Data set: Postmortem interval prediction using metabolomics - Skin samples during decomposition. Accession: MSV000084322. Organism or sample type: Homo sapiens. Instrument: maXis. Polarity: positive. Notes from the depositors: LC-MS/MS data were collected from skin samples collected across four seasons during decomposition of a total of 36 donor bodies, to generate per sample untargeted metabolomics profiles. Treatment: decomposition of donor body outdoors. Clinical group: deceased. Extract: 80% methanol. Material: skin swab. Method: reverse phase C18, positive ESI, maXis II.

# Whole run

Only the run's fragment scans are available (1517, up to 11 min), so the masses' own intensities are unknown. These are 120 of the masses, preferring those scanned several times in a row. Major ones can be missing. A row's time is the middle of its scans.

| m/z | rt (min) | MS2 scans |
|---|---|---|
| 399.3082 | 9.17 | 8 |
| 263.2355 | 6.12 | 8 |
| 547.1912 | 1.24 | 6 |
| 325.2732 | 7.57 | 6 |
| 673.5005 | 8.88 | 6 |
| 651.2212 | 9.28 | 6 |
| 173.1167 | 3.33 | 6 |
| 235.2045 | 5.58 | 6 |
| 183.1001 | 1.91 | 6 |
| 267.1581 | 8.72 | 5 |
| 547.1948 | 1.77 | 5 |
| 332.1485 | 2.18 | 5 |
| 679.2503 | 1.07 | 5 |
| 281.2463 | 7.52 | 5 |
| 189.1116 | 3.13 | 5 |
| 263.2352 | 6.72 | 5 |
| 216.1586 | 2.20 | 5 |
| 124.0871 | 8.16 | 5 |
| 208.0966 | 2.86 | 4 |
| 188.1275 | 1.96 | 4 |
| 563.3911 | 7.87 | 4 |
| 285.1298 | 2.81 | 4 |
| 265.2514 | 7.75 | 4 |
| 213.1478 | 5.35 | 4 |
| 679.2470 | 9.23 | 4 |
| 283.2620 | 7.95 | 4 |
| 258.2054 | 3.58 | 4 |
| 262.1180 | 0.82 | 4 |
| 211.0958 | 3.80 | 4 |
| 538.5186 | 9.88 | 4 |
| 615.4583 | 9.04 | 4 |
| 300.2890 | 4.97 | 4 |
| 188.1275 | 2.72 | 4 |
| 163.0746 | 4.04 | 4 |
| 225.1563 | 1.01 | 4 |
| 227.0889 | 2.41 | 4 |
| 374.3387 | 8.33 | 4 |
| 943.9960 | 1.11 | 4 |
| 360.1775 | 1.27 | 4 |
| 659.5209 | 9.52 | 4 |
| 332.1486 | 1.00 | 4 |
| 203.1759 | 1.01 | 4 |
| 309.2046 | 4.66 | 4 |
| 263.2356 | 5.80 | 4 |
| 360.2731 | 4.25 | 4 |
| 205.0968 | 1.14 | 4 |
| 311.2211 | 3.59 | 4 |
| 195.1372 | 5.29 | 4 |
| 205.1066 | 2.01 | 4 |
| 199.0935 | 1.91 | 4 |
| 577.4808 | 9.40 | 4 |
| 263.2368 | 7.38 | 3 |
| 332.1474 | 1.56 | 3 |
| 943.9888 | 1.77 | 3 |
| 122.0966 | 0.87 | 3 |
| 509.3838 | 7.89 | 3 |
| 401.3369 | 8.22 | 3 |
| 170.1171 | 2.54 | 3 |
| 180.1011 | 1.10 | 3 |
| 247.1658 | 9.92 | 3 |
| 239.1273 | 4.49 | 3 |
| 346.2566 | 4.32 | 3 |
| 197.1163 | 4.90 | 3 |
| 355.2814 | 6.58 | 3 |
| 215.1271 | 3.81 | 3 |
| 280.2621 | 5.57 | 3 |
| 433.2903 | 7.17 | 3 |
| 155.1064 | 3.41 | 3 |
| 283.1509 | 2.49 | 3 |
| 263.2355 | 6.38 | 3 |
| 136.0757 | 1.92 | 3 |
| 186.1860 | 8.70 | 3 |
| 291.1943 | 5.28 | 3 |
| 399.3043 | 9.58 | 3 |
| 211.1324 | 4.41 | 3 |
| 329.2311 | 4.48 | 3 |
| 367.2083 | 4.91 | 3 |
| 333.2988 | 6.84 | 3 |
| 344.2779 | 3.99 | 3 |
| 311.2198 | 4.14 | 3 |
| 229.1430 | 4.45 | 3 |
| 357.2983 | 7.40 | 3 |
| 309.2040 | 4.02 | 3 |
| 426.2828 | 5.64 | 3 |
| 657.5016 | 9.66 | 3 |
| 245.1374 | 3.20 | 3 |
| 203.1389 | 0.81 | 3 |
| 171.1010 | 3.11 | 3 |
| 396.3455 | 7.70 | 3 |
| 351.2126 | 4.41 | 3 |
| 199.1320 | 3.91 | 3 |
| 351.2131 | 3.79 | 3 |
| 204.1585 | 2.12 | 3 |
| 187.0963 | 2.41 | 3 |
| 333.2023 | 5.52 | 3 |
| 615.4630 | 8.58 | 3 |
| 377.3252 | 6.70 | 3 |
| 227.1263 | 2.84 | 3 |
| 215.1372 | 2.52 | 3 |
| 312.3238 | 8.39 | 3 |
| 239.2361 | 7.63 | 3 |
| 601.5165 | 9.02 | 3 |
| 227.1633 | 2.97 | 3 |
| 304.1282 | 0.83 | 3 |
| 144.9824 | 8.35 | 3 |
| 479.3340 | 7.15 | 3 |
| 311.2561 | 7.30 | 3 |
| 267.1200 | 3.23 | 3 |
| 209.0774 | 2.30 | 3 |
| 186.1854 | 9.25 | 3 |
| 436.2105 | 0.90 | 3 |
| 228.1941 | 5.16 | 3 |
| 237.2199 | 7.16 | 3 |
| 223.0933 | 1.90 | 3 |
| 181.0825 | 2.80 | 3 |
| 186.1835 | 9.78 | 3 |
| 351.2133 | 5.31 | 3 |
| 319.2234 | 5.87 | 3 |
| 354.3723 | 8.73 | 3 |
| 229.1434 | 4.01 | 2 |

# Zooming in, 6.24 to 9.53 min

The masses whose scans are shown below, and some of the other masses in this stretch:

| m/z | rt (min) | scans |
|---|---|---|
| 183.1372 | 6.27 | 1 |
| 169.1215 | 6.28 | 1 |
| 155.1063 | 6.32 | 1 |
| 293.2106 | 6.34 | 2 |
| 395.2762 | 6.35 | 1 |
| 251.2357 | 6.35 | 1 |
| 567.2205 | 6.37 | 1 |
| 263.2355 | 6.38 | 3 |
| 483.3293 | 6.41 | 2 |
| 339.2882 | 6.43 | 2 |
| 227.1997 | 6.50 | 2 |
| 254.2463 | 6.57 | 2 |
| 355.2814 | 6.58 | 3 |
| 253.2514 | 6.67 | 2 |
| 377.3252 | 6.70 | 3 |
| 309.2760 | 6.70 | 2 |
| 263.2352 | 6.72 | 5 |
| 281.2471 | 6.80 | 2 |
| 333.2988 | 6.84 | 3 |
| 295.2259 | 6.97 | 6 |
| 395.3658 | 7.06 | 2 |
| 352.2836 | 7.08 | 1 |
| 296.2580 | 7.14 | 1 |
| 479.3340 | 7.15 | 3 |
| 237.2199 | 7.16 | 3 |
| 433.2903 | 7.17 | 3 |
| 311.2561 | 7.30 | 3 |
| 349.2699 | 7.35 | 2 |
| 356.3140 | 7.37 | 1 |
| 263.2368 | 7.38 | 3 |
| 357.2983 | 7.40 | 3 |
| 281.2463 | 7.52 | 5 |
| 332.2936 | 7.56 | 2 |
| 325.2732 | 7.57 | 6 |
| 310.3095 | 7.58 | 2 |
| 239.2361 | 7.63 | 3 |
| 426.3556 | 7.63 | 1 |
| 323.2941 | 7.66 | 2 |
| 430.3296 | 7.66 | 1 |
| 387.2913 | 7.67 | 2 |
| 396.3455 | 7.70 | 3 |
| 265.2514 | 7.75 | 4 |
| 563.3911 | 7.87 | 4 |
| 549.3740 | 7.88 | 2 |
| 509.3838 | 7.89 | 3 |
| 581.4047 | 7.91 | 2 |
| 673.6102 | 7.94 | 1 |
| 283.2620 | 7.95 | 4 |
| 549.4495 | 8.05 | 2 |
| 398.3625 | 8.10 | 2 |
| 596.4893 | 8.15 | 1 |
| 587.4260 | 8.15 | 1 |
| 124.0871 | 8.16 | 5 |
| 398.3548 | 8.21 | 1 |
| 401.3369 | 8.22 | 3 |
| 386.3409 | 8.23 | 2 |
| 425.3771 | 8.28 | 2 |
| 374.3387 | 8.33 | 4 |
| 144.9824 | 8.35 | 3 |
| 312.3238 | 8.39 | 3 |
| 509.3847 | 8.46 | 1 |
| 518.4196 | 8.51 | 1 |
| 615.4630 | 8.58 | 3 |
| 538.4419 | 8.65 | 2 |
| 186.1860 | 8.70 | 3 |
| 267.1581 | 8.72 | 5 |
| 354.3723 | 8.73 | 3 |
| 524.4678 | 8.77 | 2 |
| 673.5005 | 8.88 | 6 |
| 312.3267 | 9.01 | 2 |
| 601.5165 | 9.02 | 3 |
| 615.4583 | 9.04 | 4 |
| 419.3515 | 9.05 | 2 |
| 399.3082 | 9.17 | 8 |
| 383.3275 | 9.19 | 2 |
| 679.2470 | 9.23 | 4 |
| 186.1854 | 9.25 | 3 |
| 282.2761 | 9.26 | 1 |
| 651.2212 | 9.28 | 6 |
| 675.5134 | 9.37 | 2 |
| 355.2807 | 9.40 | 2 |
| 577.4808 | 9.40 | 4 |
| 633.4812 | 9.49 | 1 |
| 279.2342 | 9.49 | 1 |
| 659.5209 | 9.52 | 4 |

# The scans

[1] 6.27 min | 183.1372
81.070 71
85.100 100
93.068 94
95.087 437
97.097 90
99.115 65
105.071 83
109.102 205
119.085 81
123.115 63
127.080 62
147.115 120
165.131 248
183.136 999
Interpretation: Ion C11H19O2+, likely [M+H]+ of C11H18O2; structure open.
Chance of each structure for C11H18O2 [M+H]+: 6-(3-hexenyl)tetrahydro-2H-pyran-2-one, CCC=CCCC1CCCC(=O)O1: 16%; other: 84%
Peak formulas, by exact mass: 81.070: C6H9+; 85.100: C6H13+; 93.068: C7H9+; 95.087: C7H11+; 105.071: C8H9+; 109.102: C8H13+; 119.085: C9H11+; 147.115: C11H15+; 183.136: C11H19O2+ (precursor)

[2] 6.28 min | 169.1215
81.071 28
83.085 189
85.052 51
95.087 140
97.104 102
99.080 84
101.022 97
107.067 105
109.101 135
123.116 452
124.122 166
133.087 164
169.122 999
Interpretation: Ion C10H17O2+, likely [M+H]+ of C10H16O2; structure open.
Chance of each structure for C10H16O2 [M+H]+: 1,2-campholide, CC12CCC(CC(=O)O1)C2(C)C: 6%; (2,6,6-trimethylcyclohexen-1-yl) formate, CC1=C(OC=O)C(C)(C)CCC1: 5%; 1,4,6-trimethylcyclohex-3-ene-1-carboxylic acid, CC1=CCC(C)(C(=O)O)C(C)C1: 4%; other: 85%
Peak formulas, by exact mass: 81.071: C6H9+; 83.085: C6H11+; 95.087: C7H11+; 99.080: C6H11O+; 109.101: C8H13+; 123.116: C9H15+; 169.122: C10H17O2+ (precursor)

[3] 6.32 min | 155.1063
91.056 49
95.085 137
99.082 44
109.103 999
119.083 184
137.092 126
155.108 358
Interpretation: Ion C9H15O2+, likely [M+H]+ of C9H14O2; structure open.
Peak formulas, by exact mass: 91.056: C7H7+; 95.085: C7H11+; 99.082: C6H11O+; 109.103: C8H13+; 155.108: C9H15O2+ (precursor)

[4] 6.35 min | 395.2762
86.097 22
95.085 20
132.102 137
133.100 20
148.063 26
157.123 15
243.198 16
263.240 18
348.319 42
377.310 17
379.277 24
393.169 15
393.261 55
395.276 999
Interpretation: Fragments with one fitting formula: 86.097 C5H12N+. Possible markers: 86.097 (leucine or isoleucine immonium).

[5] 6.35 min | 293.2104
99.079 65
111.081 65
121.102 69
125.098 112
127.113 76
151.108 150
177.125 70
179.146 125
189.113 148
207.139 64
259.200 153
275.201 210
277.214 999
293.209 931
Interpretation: Ion formula C18H29O3+; adduct and structure open.

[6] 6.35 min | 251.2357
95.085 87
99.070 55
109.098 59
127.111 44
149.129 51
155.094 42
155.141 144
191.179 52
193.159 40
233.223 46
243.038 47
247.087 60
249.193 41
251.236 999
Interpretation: Tentative composition C17H31O+.

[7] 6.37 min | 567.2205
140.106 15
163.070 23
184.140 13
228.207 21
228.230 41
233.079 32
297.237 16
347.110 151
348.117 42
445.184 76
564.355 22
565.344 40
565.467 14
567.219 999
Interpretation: Ion C29H36NaO10+, likely [M+Na]+ of C29H36O10; structure open. This scan alone may not settle the call.

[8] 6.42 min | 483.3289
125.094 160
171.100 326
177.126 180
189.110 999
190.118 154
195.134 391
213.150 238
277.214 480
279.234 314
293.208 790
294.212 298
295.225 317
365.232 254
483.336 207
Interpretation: Tentative composition C27H47O7+. This spectrum alone may not be enough to confirm it.

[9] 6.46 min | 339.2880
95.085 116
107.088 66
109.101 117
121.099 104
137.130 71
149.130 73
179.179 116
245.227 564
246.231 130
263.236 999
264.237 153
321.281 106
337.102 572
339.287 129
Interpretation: Probably FA 18:2 ester of propylene glycol, C21H38O3, as [M+H]+.
Peak formulas, by exact mass: 95.085: C7H11+; 109.101: C8H13+; 179.179: C13H23+; 245.227: C18H29+; 263.236: C18H31O+; 321.281: C21H37O2+; 339.287: C21H39O3+ (precursor)

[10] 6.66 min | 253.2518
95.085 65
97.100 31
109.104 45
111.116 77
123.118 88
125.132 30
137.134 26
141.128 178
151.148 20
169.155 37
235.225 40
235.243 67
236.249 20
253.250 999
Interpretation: Ion formula C17H33O+; adduct and structure open.
Peak formulas, by exact mass: 95.085: C7H11+; 97.100: C7H13+; 111.116: C8H15+; 123.118: C9H15+; 125.132: C9H17+; 137.134: C10H17+; 141.128: C9H17O+; 151.148: C11H19+; 235.243: C17H31+; 253.250: C17H33O+ (precursor)

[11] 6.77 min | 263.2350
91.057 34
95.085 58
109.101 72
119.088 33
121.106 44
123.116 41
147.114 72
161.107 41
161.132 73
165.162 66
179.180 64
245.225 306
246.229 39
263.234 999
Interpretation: Ion formula C18H31O+; adduct and structure open.
Peak formulas, by exact mass: 95.085: C7H11+; 109.101: C8H13+; 123.116: C9H15+; 161.132: C12H17+; 165.162: C12H21+; 179.180: C13H23+; 245.225: C18H29+; 263.234: C18H31O+ (precursor)

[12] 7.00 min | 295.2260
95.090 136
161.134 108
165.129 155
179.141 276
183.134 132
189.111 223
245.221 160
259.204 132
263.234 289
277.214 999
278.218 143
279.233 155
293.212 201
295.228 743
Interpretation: Ion formula C18H31O3+; adduct and structure open. Class: Fatty Acyls.
Peak formulas, by exact mass: 161.134: C12H17+; 165.129: C11H17O+; 179.141: C12H19O+; 259.204: C18H27O+; 277.214: C18H29O2+; 295.228: C18H31O3+ (precursor)

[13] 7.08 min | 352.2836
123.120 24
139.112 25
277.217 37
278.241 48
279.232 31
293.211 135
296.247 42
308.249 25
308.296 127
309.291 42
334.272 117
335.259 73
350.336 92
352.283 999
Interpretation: Ion formula C21H38NO3+; adduct and structure open.
Peak formulas, by exact mass: 139.112: C9H15O+; 277.217: C18H29O2+; 279.232: C18H31O2+; 293.211: C18H29O3+; 308.296: C20H38NO+; 334.272: C21H36NO2+; 335.259: C21H35O3+; 352.283: C21H38NO3+ (precursor)

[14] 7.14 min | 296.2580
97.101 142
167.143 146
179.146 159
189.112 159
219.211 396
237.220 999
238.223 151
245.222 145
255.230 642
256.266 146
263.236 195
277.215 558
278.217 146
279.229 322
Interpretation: Ion formula C18H34NO2+; adduct and structure open.
Peak formulas, by exact mass: 97.101: C7H13+; 167.143: C11H19O+; 219.211: C16H27+; 237.220: C16H29O+; 255.230: C16H31O2+; 279.229: C18H31O2+

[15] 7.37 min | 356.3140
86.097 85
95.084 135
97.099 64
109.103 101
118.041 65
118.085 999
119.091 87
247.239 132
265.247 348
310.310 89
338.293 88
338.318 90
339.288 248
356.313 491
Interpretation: Ion C21H42NO3+, likely [M+H]+ of C21H41NO3; structure open. Class: Carboxylic acids and derivatives.
Chance of each structure for C21H41NO3 [M+H]+: N-Palmitoyl valine, CCCCCCCCCCCCCCCC(=O)NC(C(=O)O)C(C)C: 10%; other: 90%
Peak formulas, by exact mass: 86.097: C5H12N+; 95.084: C7H11+; 118.085: C5H12NO2+; 310.310: C20H40NO+; 339.288: C21H39O3+; 356.313: C21H42NO3+ (precursor)

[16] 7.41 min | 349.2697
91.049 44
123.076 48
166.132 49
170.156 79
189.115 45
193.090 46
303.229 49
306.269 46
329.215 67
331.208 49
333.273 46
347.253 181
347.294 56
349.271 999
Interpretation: Losses from the precursor: C2H6O to 303.229. Fragments with one fitting formula: 170.156 C10H20NO+.

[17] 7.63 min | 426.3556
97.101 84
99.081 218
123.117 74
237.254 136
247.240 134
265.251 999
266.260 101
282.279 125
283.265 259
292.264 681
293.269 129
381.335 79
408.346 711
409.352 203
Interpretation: Ion formula C25H48NO4+; adduct and structure open.
Peak formulas, by exact mass: 97.101: C7H13+; 99.081: C6H11O+; 123.117: C9H15+; 247.240: C18H31+; 265.251: C18H33O+; 282.279: C18H36NO+; 283.265: C18H35O2+; 292.264: C19H34NO+; 381.335: C24H45O3+; 408.346: C25H46NO3+

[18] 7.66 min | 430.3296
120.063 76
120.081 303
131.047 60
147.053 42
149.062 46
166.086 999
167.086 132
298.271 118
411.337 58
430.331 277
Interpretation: Ion formula C27H44NO3+; adduct and structure open.
Peak formulas, by exact mass: 120.081: C8H10N+; 166.086: C9H12NO2+; 167.086: C13H11+; 430.331: C27H44NO3+ (precursor)

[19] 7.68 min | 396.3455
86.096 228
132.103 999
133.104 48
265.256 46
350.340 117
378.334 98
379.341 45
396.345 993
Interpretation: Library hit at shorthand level: FA 18:1 amide of leucine | C24H45NO3 | [M+H]+. Belongs to N-acyl amide.
Peak formulas, by exact mass: 86.096: C5H12N+; 132.103: C6H14NO2+; 350.340: C23H44NO+; 378.334: C24H44NO2+; 396.345: C24H46NO3+ (precursor)

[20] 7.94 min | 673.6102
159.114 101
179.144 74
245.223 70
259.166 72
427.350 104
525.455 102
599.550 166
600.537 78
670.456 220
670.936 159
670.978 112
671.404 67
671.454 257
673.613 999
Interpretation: Tentative composition C44H81O4+. Another ion of the same compound would help confirm this.

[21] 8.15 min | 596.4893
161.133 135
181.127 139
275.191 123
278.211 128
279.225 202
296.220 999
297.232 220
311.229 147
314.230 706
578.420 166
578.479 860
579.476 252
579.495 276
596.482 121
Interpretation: Tentative composition C35H66NO6+.
Peak formulas, by exact mass: 161.133: C12H17+; 278.211: C17H28NO2+; 296.220: C17H30NO3+; 314.230: C17H32NO4+; 578.479: C35H64NO5+; 596.482: C35H66NO6+ (precursor)

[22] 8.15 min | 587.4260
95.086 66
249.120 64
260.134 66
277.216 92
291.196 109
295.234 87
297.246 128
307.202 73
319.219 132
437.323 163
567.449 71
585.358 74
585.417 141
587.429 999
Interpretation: Tentative composition C34H60NaO6+. Another ion of the same compound would help confirm this.

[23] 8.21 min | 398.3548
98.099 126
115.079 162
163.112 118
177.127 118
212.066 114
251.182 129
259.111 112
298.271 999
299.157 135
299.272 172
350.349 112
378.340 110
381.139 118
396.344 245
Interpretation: Unassigned.

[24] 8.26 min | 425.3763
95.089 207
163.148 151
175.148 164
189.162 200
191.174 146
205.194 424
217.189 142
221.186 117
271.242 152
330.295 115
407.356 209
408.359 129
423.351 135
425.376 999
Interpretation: Ion formula C30H49O+; adduct and structure open.
Chance of each structure: Protopanaxadiol, CC(C)=CCCC(C)(O)C1CCC2(C)C1C(O)CC1C3(C)CCC(O)C(C)(C)C3CCC12C as [M+H-2H2O]+: 24%; C=C(CCC=C(C)C)C1CCC2(C)C1C(O)CC1C3(C)CCC(O)C(C)(C)C3CCC12C as [M+H-H2O]+: 4%; other: 72%
Peak formulas, by exact mass: 163.148: C12H19+; 175.148: C13H19+; 189.162: C14H21+; 205.194: C15H25+; 271.242: C20H31+; 425.376: C30H49O+ (precursor)

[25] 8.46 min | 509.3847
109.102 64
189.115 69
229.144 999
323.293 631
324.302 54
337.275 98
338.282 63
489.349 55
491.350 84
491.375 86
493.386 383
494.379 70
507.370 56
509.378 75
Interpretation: Candidate ion formulas, none certain: C31H49N4O2+, score 0.15. Fragments with one fitting formula: 109.102 C8H13+.

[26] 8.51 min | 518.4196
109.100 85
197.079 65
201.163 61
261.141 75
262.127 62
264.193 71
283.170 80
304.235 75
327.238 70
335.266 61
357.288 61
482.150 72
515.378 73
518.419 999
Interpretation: Tentative composition C30H57NNaO4+. Another ion of the same compound would help confirm this.

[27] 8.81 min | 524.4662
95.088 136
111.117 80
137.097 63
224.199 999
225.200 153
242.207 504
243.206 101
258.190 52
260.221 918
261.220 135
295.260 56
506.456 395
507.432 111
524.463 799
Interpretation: Ion formula C32H62NO4+; adduct and structure open.
Peak formulas, by exact mass: 111.117: C8H15+; 137.097: C9H13O+; 224.199: C14H26NO+; 260.221: C14H30NO3+; 261.220: C18H29O+; 506.456: C32H60NO3+; 524.463: C32H62NO4+ (precursor)

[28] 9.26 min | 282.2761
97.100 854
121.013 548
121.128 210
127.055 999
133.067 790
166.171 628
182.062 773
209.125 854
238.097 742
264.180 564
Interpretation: Tentative composition C18H36NO+. This scan alone may not settle the call.

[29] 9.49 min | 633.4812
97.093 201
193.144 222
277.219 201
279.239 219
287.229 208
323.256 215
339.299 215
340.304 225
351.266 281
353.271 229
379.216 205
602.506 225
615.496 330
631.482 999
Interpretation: No confident match or formula.

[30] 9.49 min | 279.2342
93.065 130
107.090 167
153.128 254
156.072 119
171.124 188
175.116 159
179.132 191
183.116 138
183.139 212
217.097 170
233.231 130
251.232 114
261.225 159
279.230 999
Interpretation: Losses from the precursor: H2O to 261.225, CH2O2 to 233.231.

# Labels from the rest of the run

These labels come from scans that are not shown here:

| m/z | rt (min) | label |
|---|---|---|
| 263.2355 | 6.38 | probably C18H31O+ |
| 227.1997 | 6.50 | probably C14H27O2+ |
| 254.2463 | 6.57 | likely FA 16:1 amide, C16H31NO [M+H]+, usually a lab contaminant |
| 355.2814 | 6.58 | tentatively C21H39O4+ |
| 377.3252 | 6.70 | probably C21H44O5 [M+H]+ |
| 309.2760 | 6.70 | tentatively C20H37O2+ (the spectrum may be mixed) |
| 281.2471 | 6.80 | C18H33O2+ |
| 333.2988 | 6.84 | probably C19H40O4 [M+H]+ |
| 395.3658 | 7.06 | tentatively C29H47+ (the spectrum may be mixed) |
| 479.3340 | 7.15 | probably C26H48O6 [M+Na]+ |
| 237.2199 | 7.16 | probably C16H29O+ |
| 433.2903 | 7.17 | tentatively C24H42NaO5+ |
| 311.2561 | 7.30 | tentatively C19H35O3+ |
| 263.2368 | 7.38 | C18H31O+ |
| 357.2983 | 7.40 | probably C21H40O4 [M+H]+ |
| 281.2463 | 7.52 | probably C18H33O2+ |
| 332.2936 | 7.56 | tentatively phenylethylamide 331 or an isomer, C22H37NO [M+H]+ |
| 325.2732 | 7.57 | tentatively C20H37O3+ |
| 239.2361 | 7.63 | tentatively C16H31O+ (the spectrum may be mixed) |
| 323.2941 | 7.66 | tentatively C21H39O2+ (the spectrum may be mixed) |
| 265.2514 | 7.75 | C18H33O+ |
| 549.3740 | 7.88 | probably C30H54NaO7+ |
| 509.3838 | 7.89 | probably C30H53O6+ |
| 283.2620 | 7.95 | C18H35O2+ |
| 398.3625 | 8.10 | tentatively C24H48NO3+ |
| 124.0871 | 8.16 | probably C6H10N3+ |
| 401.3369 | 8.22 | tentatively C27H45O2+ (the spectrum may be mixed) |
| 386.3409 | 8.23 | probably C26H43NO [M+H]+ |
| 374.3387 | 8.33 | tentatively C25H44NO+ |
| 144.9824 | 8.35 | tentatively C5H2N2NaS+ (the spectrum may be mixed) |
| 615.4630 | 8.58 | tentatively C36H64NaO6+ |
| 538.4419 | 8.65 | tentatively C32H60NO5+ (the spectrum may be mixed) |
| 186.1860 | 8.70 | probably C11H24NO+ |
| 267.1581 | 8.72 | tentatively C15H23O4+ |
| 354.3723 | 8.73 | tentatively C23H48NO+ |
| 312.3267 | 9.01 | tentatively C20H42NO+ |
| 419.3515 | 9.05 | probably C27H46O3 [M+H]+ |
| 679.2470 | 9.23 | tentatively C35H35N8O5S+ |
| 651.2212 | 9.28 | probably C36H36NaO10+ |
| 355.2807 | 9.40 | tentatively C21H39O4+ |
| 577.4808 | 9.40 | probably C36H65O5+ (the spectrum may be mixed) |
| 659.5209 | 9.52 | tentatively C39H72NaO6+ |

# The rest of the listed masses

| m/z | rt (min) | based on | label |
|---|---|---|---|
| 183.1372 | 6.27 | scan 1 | probably C11H18O2 [M+H]+ |
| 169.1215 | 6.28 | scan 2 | probably C10H16O2 [M+H]+ |
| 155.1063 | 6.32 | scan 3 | probably C9H14O2 [M+H]+ |
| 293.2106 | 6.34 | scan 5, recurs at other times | probably C18H29O3+ (perhaps background, or a peak's tail) |
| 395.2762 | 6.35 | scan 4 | no label |
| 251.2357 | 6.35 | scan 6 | tentatively C17H31O+ |
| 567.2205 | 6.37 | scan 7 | probably C29H36O10 [M+Na]+ |
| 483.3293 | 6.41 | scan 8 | tentatively C27H47O7+ |
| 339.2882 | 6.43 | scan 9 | likely FA 18:2 ester of propylene glycol, C21H38O3 [M+H]+ |
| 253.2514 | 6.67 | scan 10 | C17H33O+ |
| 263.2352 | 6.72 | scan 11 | C18H31O+ |
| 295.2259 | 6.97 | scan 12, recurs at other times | C18H31O3+ (perhaps background, or a peak's tail) |
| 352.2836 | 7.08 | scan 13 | C21H38NO3+ |
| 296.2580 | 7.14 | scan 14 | C18H34NO2+ |
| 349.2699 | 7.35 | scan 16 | no label |
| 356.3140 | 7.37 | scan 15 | probably C21H41NO3 [M+H]+ |
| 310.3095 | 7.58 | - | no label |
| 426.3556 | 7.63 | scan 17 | C25H48NO4+ |
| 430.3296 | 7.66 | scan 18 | C27H44NO3+ |
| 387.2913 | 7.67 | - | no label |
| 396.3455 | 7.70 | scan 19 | putatively FA 18:1 amide of leucine, C24H45NO3 [M+H]+ |
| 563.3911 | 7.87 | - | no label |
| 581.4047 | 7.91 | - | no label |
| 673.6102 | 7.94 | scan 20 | tentatively C44H81O4+ |
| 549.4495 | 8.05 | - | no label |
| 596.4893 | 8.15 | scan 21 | tentatively C35H66NO6+ |
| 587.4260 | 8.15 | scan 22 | tentatively C34H60NaO6+ |
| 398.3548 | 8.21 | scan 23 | no label |
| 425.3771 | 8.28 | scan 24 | C30H49O+ |
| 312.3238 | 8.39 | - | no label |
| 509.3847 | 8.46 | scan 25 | no label |
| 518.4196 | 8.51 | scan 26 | tentatively C30H57NNaO4+ |
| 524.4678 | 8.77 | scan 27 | C32H62NO4+ |
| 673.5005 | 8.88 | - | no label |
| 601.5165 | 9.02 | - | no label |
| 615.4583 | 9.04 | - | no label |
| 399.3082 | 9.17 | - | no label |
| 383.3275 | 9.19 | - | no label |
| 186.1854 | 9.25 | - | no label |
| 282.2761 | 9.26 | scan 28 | tentatively C18H36NO+ |
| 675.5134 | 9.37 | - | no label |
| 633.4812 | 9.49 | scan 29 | no label |
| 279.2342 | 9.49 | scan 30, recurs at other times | no label (perhaps background, or a peak's tail) |